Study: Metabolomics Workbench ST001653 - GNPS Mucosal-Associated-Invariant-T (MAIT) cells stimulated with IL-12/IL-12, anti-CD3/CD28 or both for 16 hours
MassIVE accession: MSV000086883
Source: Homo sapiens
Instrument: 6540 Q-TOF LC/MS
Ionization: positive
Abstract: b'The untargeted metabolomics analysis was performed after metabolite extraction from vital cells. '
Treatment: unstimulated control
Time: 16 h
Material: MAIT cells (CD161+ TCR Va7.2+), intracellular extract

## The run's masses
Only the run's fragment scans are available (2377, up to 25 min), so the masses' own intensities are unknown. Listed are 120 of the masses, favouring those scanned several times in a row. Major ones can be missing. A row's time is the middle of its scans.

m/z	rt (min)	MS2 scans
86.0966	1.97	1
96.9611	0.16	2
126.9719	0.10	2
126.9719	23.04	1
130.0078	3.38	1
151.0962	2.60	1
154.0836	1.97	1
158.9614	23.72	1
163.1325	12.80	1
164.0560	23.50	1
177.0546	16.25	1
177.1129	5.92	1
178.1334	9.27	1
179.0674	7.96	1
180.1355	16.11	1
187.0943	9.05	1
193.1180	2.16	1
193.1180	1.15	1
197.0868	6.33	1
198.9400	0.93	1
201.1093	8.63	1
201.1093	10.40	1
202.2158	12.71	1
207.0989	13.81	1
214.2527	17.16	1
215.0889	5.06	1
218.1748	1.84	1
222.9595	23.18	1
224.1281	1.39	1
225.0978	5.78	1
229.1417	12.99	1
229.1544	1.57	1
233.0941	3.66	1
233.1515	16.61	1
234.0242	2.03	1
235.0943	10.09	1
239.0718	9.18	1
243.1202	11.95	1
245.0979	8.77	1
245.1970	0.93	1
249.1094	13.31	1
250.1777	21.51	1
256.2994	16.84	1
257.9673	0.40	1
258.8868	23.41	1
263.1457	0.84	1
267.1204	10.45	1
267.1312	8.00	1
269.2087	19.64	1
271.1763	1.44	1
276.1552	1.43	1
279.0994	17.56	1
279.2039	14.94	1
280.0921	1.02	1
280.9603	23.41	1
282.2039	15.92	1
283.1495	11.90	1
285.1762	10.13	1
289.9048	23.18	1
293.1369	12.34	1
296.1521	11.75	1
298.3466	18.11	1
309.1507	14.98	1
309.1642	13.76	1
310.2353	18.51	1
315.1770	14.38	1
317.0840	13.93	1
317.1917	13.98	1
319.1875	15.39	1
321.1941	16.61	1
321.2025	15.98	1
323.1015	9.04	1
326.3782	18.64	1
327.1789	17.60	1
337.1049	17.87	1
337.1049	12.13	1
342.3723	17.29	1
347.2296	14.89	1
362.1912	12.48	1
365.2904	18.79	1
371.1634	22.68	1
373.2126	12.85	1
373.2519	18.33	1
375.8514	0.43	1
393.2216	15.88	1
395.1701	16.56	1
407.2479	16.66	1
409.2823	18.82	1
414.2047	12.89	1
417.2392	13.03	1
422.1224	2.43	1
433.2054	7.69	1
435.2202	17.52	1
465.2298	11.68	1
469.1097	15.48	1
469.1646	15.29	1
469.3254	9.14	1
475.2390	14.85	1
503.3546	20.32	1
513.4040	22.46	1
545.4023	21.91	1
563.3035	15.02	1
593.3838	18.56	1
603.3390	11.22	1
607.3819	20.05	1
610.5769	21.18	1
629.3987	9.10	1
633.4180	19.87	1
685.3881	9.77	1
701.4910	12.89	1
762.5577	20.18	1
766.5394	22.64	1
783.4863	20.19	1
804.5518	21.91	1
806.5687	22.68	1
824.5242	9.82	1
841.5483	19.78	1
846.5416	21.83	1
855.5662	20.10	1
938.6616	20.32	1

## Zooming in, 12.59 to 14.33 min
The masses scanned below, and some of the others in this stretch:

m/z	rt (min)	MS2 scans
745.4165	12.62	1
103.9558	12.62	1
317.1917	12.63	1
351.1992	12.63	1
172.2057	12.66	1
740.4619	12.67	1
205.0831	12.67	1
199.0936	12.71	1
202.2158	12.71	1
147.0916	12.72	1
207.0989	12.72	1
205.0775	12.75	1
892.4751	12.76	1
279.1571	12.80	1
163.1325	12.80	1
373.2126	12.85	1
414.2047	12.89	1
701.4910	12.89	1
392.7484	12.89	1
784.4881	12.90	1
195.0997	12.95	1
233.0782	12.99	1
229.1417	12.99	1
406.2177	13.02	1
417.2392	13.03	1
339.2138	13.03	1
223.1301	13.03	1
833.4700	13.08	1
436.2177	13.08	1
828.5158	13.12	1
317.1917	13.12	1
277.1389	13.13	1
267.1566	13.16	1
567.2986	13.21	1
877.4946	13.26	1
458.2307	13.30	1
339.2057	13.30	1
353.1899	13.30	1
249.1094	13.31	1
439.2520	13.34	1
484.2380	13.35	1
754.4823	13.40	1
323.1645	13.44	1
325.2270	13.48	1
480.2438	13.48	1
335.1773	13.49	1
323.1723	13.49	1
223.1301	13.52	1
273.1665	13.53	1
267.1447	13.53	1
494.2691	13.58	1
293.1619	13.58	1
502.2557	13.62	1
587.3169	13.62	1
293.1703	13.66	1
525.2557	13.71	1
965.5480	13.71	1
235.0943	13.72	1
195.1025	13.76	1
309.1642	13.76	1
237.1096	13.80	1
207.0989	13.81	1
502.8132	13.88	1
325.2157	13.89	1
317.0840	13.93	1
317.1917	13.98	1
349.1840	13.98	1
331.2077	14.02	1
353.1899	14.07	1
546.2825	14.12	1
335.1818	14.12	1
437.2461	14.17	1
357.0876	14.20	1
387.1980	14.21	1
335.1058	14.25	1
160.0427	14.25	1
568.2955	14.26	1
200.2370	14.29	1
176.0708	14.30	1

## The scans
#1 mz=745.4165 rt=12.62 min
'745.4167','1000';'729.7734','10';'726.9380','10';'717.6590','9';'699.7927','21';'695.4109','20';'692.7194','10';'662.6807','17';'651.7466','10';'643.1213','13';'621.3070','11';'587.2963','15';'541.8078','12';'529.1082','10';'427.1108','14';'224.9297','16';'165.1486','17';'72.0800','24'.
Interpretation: Best ion formula, uncertain: C32H66NaO17+. Another ion of the same compound would help confirm this.

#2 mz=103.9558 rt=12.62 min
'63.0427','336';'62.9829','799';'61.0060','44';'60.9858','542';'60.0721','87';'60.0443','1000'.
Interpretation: Likely inorganic or metal-containing ion. This scan alone may not settle the call.

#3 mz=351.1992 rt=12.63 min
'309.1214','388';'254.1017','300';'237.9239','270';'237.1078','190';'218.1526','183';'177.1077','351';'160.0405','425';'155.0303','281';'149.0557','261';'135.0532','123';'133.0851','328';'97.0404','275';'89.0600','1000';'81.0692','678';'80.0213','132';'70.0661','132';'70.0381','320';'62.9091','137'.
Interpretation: Small ions: 97.0404 C4H5N2O+, 89.0600 C4H9O2+, 81.0692 C6H9+. No confident formula. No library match.

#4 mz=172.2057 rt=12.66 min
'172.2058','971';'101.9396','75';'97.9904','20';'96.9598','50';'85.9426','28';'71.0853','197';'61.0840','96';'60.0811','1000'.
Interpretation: Ion formula C11H26N+; adduct and structure open. Class: Organonitrogen compounds.
Fragment ions:
  60.0811 = C3H10N+
  71.0853 = C5H11+
  172.2058 = C11H26N+ (precursor)
Candidates, with the chance of each:
  octyltrimethylammonium ion, CCCCCCCC[N+](C)(C)C as [M]+ (0.16)
  Iproheptine, CC(C)CCCC(C)NC(C)C as [M+H]+ (0.14)
  trimethyl(2-methylheptyl)azanium, CCCCCC(C)C[N+](C)(C)C as [M]+ (0.03)
  trimethyl(octan-3-yl)azanium, CCCCCC(CC)[N+](C)(C)C as [M]+ (0.03)
  something else (0.64)

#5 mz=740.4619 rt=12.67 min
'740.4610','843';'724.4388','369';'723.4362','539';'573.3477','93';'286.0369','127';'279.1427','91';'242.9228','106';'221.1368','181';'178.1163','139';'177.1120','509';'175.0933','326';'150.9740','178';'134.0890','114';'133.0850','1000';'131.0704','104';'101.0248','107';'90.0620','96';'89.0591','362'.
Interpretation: [M+NH4]+ of C32H66O17, probably HO-PEG16-OH, OCCOCCOCCOCCOCCOCCOCCOCCOCCOCCOCCOCCOCCOCCOCCOCCO. This scan alone may not settle the call.
Fragment ions:
  89.0591 = C4H9O2+ from *CCOCCO
  131.0704 = C6H11O3+
  133.0850 = C6H13O3+ from *CCOCCOCCO
  177.1120 = C8H17O4+ from *CCOCCOCCOCCO
  279.1427 = C12H23O7+
  723.4362 = C32H67O17+ (NH3 lost)
  740.4610 = C32H70NO17+ (precursor)
Candidates for C32H66O17 [M+NH4]+, with the chance of each:
  HO-PEG16-OH, OCCOCCOCCOCCOCCOCCOCCOCCOCCOCCOCCOCCOCCOCCOCCOCCO (0.79)
  something else (0.21)

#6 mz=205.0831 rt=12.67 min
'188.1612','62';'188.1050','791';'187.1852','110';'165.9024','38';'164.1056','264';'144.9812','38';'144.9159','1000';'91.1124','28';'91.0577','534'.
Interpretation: Best ion formula, uncertain: C10H14NaO3+. This scan alone may not settle the call. Much of the strong signal is not assigned to this ion.

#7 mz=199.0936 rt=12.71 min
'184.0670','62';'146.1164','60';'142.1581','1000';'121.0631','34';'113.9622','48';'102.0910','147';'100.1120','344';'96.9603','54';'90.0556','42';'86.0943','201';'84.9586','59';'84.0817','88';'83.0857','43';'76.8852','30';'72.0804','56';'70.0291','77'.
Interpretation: No confident formula. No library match.

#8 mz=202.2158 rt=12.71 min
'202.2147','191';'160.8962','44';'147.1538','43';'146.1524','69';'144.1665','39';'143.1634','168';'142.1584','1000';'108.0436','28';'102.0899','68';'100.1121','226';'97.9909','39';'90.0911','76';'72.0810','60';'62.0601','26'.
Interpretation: Likely formula C12H27NO ([M+H]+, ion C12H28NO+). Class: Organonitrogen compounds.
Fragment ions:
  72.0810 = C4H10N+
  90.0911 = C4H12NO+
  100.1121 = C6H14N+
  142.1584 = C9H20N+ (C3H8O lost)
  202.2147 = C12H28NO+ (precursor)
Candidates for C12H27NO [M+H]+, with the chance of each:
  4-(dibutylamino)butan-2-ol, CCCCN(CCCC)CCC(C)O (in silico) (0.11)
  something else (0.89)

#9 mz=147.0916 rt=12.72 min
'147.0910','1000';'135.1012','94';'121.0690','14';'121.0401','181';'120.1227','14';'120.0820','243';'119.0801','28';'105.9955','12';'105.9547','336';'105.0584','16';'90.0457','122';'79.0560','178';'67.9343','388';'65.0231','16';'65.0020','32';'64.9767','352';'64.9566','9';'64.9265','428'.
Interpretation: Ion formula C9H11N2+; adduct and structure open. This scan alone may not settle the call. Much of the strong signal is not assigned to this ion.

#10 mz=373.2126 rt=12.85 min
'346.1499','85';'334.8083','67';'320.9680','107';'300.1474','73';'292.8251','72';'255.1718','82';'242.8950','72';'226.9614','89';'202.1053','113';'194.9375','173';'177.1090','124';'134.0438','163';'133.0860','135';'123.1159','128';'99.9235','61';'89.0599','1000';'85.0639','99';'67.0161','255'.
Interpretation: Small ions: 133.0860 C6H13O3+, 123.1159 C9H15+, 89.0599 C4H9O2+. No confident formula. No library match.

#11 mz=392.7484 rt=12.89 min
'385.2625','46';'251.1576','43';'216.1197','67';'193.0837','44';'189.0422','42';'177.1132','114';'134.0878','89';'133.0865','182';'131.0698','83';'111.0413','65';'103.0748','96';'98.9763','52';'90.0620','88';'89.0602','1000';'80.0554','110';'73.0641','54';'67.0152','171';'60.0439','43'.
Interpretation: Small ions: 133.0865 C6H13O3+, 89.0602 C4H9O2+. No confident formula. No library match.

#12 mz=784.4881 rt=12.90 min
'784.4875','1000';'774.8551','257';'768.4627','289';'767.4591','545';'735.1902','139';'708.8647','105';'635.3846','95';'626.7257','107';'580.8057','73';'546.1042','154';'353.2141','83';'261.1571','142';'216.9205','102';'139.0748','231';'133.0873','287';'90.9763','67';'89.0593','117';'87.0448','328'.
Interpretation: Precursor loses NH3 to 767.4591. Small ions: 89.0593 C4H9O2+, 87.0448 C4H7O2+. No confident formula. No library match.

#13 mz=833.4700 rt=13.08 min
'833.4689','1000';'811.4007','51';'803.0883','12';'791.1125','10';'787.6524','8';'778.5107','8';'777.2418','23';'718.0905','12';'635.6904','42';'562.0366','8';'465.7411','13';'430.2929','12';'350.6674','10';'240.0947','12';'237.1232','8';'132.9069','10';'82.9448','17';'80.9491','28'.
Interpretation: Best ion formula, uncertain: C36H74NaO19+. Another ion of the same compound would help confirm this.

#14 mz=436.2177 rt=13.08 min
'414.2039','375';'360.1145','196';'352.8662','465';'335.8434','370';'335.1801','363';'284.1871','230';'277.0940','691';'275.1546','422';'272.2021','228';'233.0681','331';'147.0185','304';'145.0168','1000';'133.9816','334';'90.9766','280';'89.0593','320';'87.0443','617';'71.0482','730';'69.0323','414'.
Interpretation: Small ions: 89.0593 C4H9O2+, 87.0443 C4H7O2+. No confident formula. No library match.

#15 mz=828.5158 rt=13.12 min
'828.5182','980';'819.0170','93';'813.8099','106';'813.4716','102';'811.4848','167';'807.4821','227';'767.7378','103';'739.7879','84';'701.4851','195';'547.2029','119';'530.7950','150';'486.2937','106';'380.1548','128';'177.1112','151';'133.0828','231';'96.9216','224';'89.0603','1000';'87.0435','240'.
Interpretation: [M+NH4]+ of C36H74O19, probably OCCOCCOCCOCCOCCOCCOCCOCCOCCOCCOCCOCCOCCOCCOCCOCCOCCOCCO. Class: Organooxygen compounds.
Fragment ions:
  87.0435 = C4H7O2+
  89.0603 = C4H9O2+ from *CCOCCO
  177.1112 = C8H17O4+ from *CCOCCOCCOCCO
  380.1548 = C15H26NO10+
  811.4848 = C36H75O19+ (NH3 lost)
  828.5182 = C36H78NO19+ (precursor)
Candidates for C36H74O19 [M+NH4]+, with the chance of each:
  OCCOCCOCCOCCOCCOCCOCCOCCOCCOCCOCCOCCOCCOCCOCCOCCOCCOCCO (0.72)
  something else (0.28)

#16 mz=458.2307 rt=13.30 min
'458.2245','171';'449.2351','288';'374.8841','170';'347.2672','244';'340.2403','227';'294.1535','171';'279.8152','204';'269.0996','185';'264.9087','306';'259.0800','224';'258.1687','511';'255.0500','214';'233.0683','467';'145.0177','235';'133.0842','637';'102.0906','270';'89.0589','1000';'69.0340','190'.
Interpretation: Small ions: 89.0589 C4H9O2+, 69.0340 C4H5O+. No confident formula. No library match.

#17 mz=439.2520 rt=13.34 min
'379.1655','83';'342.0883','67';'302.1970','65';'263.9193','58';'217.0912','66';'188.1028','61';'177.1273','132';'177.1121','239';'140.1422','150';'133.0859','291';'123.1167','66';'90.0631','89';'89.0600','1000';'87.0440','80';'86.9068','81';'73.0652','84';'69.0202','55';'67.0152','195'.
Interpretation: Small ions: 123.1167 C9H15+, 89.0600 C4H9O2+, 87.0440 C4H7O2+, 73.0652 C4H9O+. No confident formula. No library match.

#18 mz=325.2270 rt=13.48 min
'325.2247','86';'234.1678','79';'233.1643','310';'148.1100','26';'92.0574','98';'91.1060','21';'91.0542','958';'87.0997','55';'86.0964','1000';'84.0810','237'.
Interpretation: Putatively Denatonium (C21H29N2O, [M]+): CC[N+](CC)(CC(=O)Nc1c(C)cccc1C)Cc1ccccc1.
Fragment ions:
  84.0810 = C5H10N+
  86.0964 = C5H12N+
  91.0542 = C7H7+ benzyl/tropylium
  233.1643 = C14H21N2O+ (C7H8 lost)
  325.2247 = C21H29N2O+ (precursor)

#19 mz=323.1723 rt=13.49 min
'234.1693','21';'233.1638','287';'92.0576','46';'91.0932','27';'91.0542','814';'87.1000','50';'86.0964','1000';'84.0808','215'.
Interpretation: Small ions: 91.0542 C7H7+, 86.0964 C5H12N+, 84.0808 C5H10N+. No confident formula. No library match.

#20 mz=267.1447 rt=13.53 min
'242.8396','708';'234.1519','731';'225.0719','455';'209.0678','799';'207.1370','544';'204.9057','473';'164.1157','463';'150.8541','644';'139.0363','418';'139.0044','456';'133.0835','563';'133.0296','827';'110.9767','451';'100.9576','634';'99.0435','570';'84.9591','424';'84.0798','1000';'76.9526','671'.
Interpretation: Small ions: 84.0798 C5H10N+. No confident formula. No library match.

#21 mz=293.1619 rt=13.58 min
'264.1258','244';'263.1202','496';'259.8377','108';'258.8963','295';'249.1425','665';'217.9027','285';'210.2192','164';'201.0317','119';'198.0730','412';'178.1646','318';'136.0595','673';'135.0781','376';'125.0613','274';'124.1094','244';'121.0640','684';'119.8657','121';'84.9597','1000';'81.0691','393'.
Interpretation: Small ions: 81.0691 C6H9+. No confident formula. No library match.

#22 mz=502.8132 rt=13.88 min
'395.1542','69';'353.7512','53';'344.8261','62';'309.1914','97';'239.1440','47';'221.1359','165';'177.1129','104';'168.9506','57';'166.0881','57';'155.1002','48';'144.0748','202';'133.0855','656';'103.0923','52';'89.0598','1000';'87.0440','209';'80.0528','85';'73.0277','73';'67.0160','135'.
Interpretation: Small ions: 89.0598 C4H9O2+, 87.0440 C4H7O2+, 73.0277 C3H5O2+. No confident formula. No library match.

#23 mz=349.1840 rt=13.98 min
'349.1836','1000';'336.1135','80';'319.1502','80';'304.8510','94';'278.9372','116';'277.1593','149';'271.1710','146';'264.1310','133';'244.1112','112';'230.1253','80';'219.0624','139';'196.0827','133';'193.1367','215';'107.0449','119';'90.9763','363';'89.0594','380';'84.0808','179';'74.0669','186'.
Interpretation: Small ions: 89.0594 C4H9O2+, 84.0808 C5H10N+. No confident formula. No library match.

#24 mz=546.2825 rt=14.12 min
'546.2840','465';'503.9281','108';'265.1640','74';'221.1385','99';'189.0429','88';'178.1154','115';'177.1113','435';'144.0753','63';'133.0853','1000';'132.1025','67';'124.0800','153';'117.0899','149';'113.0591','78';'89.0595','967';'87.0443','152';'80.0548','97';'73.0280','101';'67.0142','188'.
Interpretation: Small ions: 132.1025 C6H14NO2+, 89.0595 C4H9O2+, 87.0443 C4H7O2+, 73.0280 C3H5O2+. No confident formula. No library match.

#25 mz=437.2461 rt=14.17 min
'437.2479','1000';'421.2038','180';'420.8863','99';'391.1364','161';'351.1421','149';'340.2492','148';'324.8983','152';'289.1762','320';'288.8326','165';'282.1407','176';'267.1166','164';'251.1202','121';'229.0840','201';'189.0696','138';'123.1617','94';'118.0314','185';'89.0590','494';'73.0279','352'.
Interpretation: Small ions: 89.0590 C4H9O2+, 73.0279 C3H5O2+. No confident formula. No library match.

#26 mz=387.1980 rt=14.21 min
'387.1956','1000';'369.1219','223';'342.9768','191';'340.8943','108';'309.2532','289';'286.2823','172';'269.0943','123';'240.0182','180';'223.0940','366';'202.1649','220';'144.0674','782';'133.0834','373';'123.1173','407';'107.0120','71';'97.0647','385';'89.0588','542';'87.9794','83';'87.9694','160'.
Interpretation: Small ions: 123.1173 C9H15+, 89.0588 C4H9O2+. No confident formula. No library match.

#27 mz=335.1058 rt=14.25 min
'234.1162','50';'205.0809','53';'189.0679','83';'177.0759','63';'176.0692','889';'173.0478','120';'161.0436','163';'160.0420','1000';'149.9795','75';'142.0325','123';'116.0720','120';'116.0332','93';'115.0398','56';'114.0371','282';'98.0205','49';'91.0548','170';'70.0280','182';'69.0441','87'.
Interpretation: [M+H]+ of C16H18N2O4S; probably Penicillin G, CC1(C)SC2C(NC(=O)Cc3ccccc3)C(=O)N2C1C(=O)O or a near isomer. Class: Peptidomimetics.
Fragment ions:
  69.0441 = C3H5N2+
  70.0280 = C3H4NO+
  91.0548 = C7H7+
  114.0371 = C5H8NS+
  116.0332 = C4H6NO3+
  142.0325 = C6H8NOS+
  160.0420 = C6H10NO2S+
  173.0478 = C10H7NO2+•

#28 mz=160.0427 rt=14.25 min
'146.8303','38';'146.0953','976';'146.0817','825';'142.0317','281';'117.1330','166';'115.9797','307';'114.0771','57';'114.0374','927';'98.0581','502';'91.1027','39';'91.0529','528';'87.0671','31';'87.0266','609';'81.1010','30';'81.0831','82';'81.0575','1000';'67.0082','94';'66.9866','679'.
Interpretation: Best ion formula, uncertain: C6H10NO2S+. Much of the strong signal is not assigned to this ion.

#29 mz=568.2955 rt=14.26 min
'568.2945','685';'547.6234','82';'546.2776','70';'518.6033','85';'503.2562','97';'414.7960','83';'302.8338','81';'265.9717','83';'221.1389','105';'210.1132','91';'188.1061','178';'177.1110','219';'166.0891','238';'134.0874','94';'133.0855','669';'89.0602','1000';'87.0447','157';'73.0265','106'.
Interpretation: Best ion formula, uncertain: C25H46NO13+.
Fragment ions:
  87.0447 = C4H7O2+
  89.0602 = C4H9O2+
  133.0855 = C6H13O3+
  177.1110 = C8H17O4+
  188.1061 = C12H14NO+
  210.1132 = C11H16NO3+
  221.1389 = C10H21O5+
  568.2945 = C25H46NO13+ (precursor)

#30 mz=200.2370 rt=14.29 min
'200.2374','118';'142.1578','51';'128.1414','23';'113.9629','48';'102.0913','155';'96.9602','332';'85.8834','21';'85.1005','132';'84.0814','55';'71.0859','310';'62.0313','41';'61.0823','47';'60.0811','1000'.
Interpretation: Likely formula C13H30N ([M]+, ion C13H30N+). Class: Organonitrogen compounds.
Fragment ions:
  60.0811 = C3H10N+
  71.0859 = C5H11+
  85.1005 = C6H13+
  200.2374 = C13H30N+ (precursor)
Candidates for C13H30N [M]+, with the chance of each:
  decyltrimethylammonium ion, CCCCCCCCCC[N+](C)(C)C (0.46)
  something else (0.54)

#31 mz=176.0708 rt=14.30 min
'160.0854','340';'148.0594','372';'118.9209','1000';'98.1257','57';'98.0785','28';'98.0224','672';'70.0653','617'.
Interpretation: Ion formula C10H10NO2+; adduct and structure open. This scan alone may not settle the call. Much of the strong signal is not assigned to this ion.

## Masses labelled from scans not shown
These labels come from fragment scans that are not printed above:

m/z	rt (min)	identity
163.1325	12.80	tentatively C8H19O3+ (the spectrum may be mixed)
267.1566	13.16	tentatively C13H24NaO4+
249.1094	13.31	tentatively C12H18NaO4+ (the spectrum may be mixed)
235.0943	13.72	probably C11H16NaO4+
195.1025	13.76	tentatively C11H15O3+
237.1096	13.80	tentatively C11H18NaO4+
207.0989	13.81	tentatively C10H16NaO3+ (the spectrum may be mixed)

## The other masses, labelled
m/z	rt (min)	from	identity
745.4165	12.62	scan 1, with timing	probably [M+Na]+ of the molecule that gives 740.4619 (likely HO-PEG16-OH), usually a lab contaminant
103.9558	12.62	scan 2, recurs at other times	probably an inorganic or metal-containing ion (perhaps background, or a peak's tail)
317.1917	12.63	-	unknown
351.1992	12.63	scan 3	unknown
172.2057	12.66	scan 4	C11H26N+
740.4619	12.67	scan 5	likely HO-PEG16-OH, C32H66O17 [M+NH4]+, usually a lab contaminant
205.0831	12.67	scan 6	tentatively C10H14NaO3+ (the spectrum may be mixed)
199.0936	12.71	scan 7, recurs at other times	unknown (perhaps background, or a peak's tail)
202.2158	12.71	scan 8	probably C12H27NO [M+H]+
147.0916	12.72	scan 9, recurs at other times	probably C9H11N2+ (the spectrum may be mixed) (perhaps background, or a peak's tail)
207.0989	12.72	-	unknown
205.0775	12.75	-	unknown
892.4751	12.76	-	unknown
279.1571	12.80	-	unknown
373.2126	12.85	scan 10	unknown
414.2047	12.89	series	likely a PEG-type polymer or detergent, one of a series with steps of C2H4O
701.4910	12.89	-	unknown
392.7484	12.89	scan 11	unknown
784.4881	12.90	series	likely a PEG-type polymer or detergent, one of a series with steps of C2H4O
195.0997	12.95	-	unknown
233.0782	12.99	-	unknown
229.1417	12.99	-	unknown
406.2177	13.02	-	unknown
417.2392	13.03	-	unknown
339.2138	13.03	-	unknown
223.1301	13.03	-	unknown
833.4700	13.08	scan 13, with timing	probably [M+Na]+ of the molecule that gives 828.5158 (C36H74O19), usually a lab contaminant
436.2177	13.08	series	likely a PEG-type polymer or detergent, one of a series with steps of C2H4O
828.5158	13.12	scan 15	likely OCCOCCOCCOCCOCCOCCOCCOCCOCCOCCOCCOCCOCCOCCOCCOCCOCCOCCO, C36H74O19 [M+NH4]+, usually a lab contaminant
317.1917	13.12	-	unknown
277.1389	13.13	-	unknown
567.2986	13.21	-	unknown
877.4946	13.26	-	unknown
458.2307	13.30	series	likely a PEG-type polymer or detergent, one of a series with steps of C2H4O
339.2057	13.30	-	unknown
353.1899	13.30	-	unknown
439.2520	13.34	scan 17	unknown
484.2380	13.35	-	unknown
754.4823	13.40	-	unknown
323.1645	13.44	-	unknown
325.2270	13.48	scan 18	putatively Denatonium, C21H29N2O [M]+, usually a lab contaminant
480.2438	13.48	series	likely a PEG-type polymer or detergent, one of a series with steps of C2H4O
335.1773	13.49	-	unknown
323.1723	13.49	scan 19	unknown
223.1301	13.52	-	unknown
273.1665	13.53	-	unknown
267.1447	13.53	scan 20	unknown
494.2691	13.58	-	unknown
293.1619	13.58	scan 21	unknown
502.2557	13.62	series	likely a PEG-type polymer or detergent, one of a series with steps of C2H4O
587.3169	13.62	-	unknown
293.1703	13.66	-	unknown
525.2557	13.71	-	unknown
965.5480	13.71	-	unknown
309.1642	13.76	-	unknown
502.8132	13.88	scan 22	unknown
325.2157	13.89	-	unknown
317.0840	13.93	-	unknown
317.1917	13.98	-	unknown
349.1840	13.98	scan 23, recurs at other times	unknown (perhaps background, or a peak's tail)
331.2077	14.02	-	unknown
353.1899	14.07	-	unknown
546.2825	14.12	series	likely a PEG-type polymer or detergent, one of a series with steps of C2H4O
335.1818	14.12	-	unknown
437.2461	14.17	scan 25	unknown
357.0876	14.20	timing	probably [M+Na]+ of the molecule that gives 335.1058 (likely Penicillin G or an isomer)
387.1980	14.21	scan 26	unknown
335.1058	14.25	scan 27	likely Penicillin G or an isomer, C16H18N2O4S [M+H]+
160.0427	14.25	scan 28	tentatively C6H10NO2S+ (the spectrum may be mixed)
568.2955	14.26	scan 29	tentatively C25H46NO13+, in a PEG-type series, so probably a contaminant
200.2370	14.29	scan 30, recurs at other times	probably C13H30N [M]+ (perhaps background, or a peak's tail)
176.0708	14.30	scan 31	probably C10H10NO2+ (the spectrum may be mixed)

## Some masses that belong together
- At 12.67 min, 2 masses probably come from one molecule, likely HO-PEG16-OH (C32H66O17), usually a lab contaminant: 740.4619 [M+NH4]+ and 745.4165 [M+Na]+.
- At 13.12 min, 2 masses probably come from one molecule, likely OCCOCCOCCOCCOCCOCCOCCOCCOCCOCCOCCOCCOCCOCCOCCOCCOCCOCCO (C36H74O19), usually a lab contaminant: 828.5158 [M+NH4]+ and 833.4700 [M+Na]+.
- At 14.25 min, 2 masses probably come from one molecule, likely Penicillin G or an isomer (C16H18N2O4S): 335.1058 [M+H]+ and 357.0876 [M+Na]+.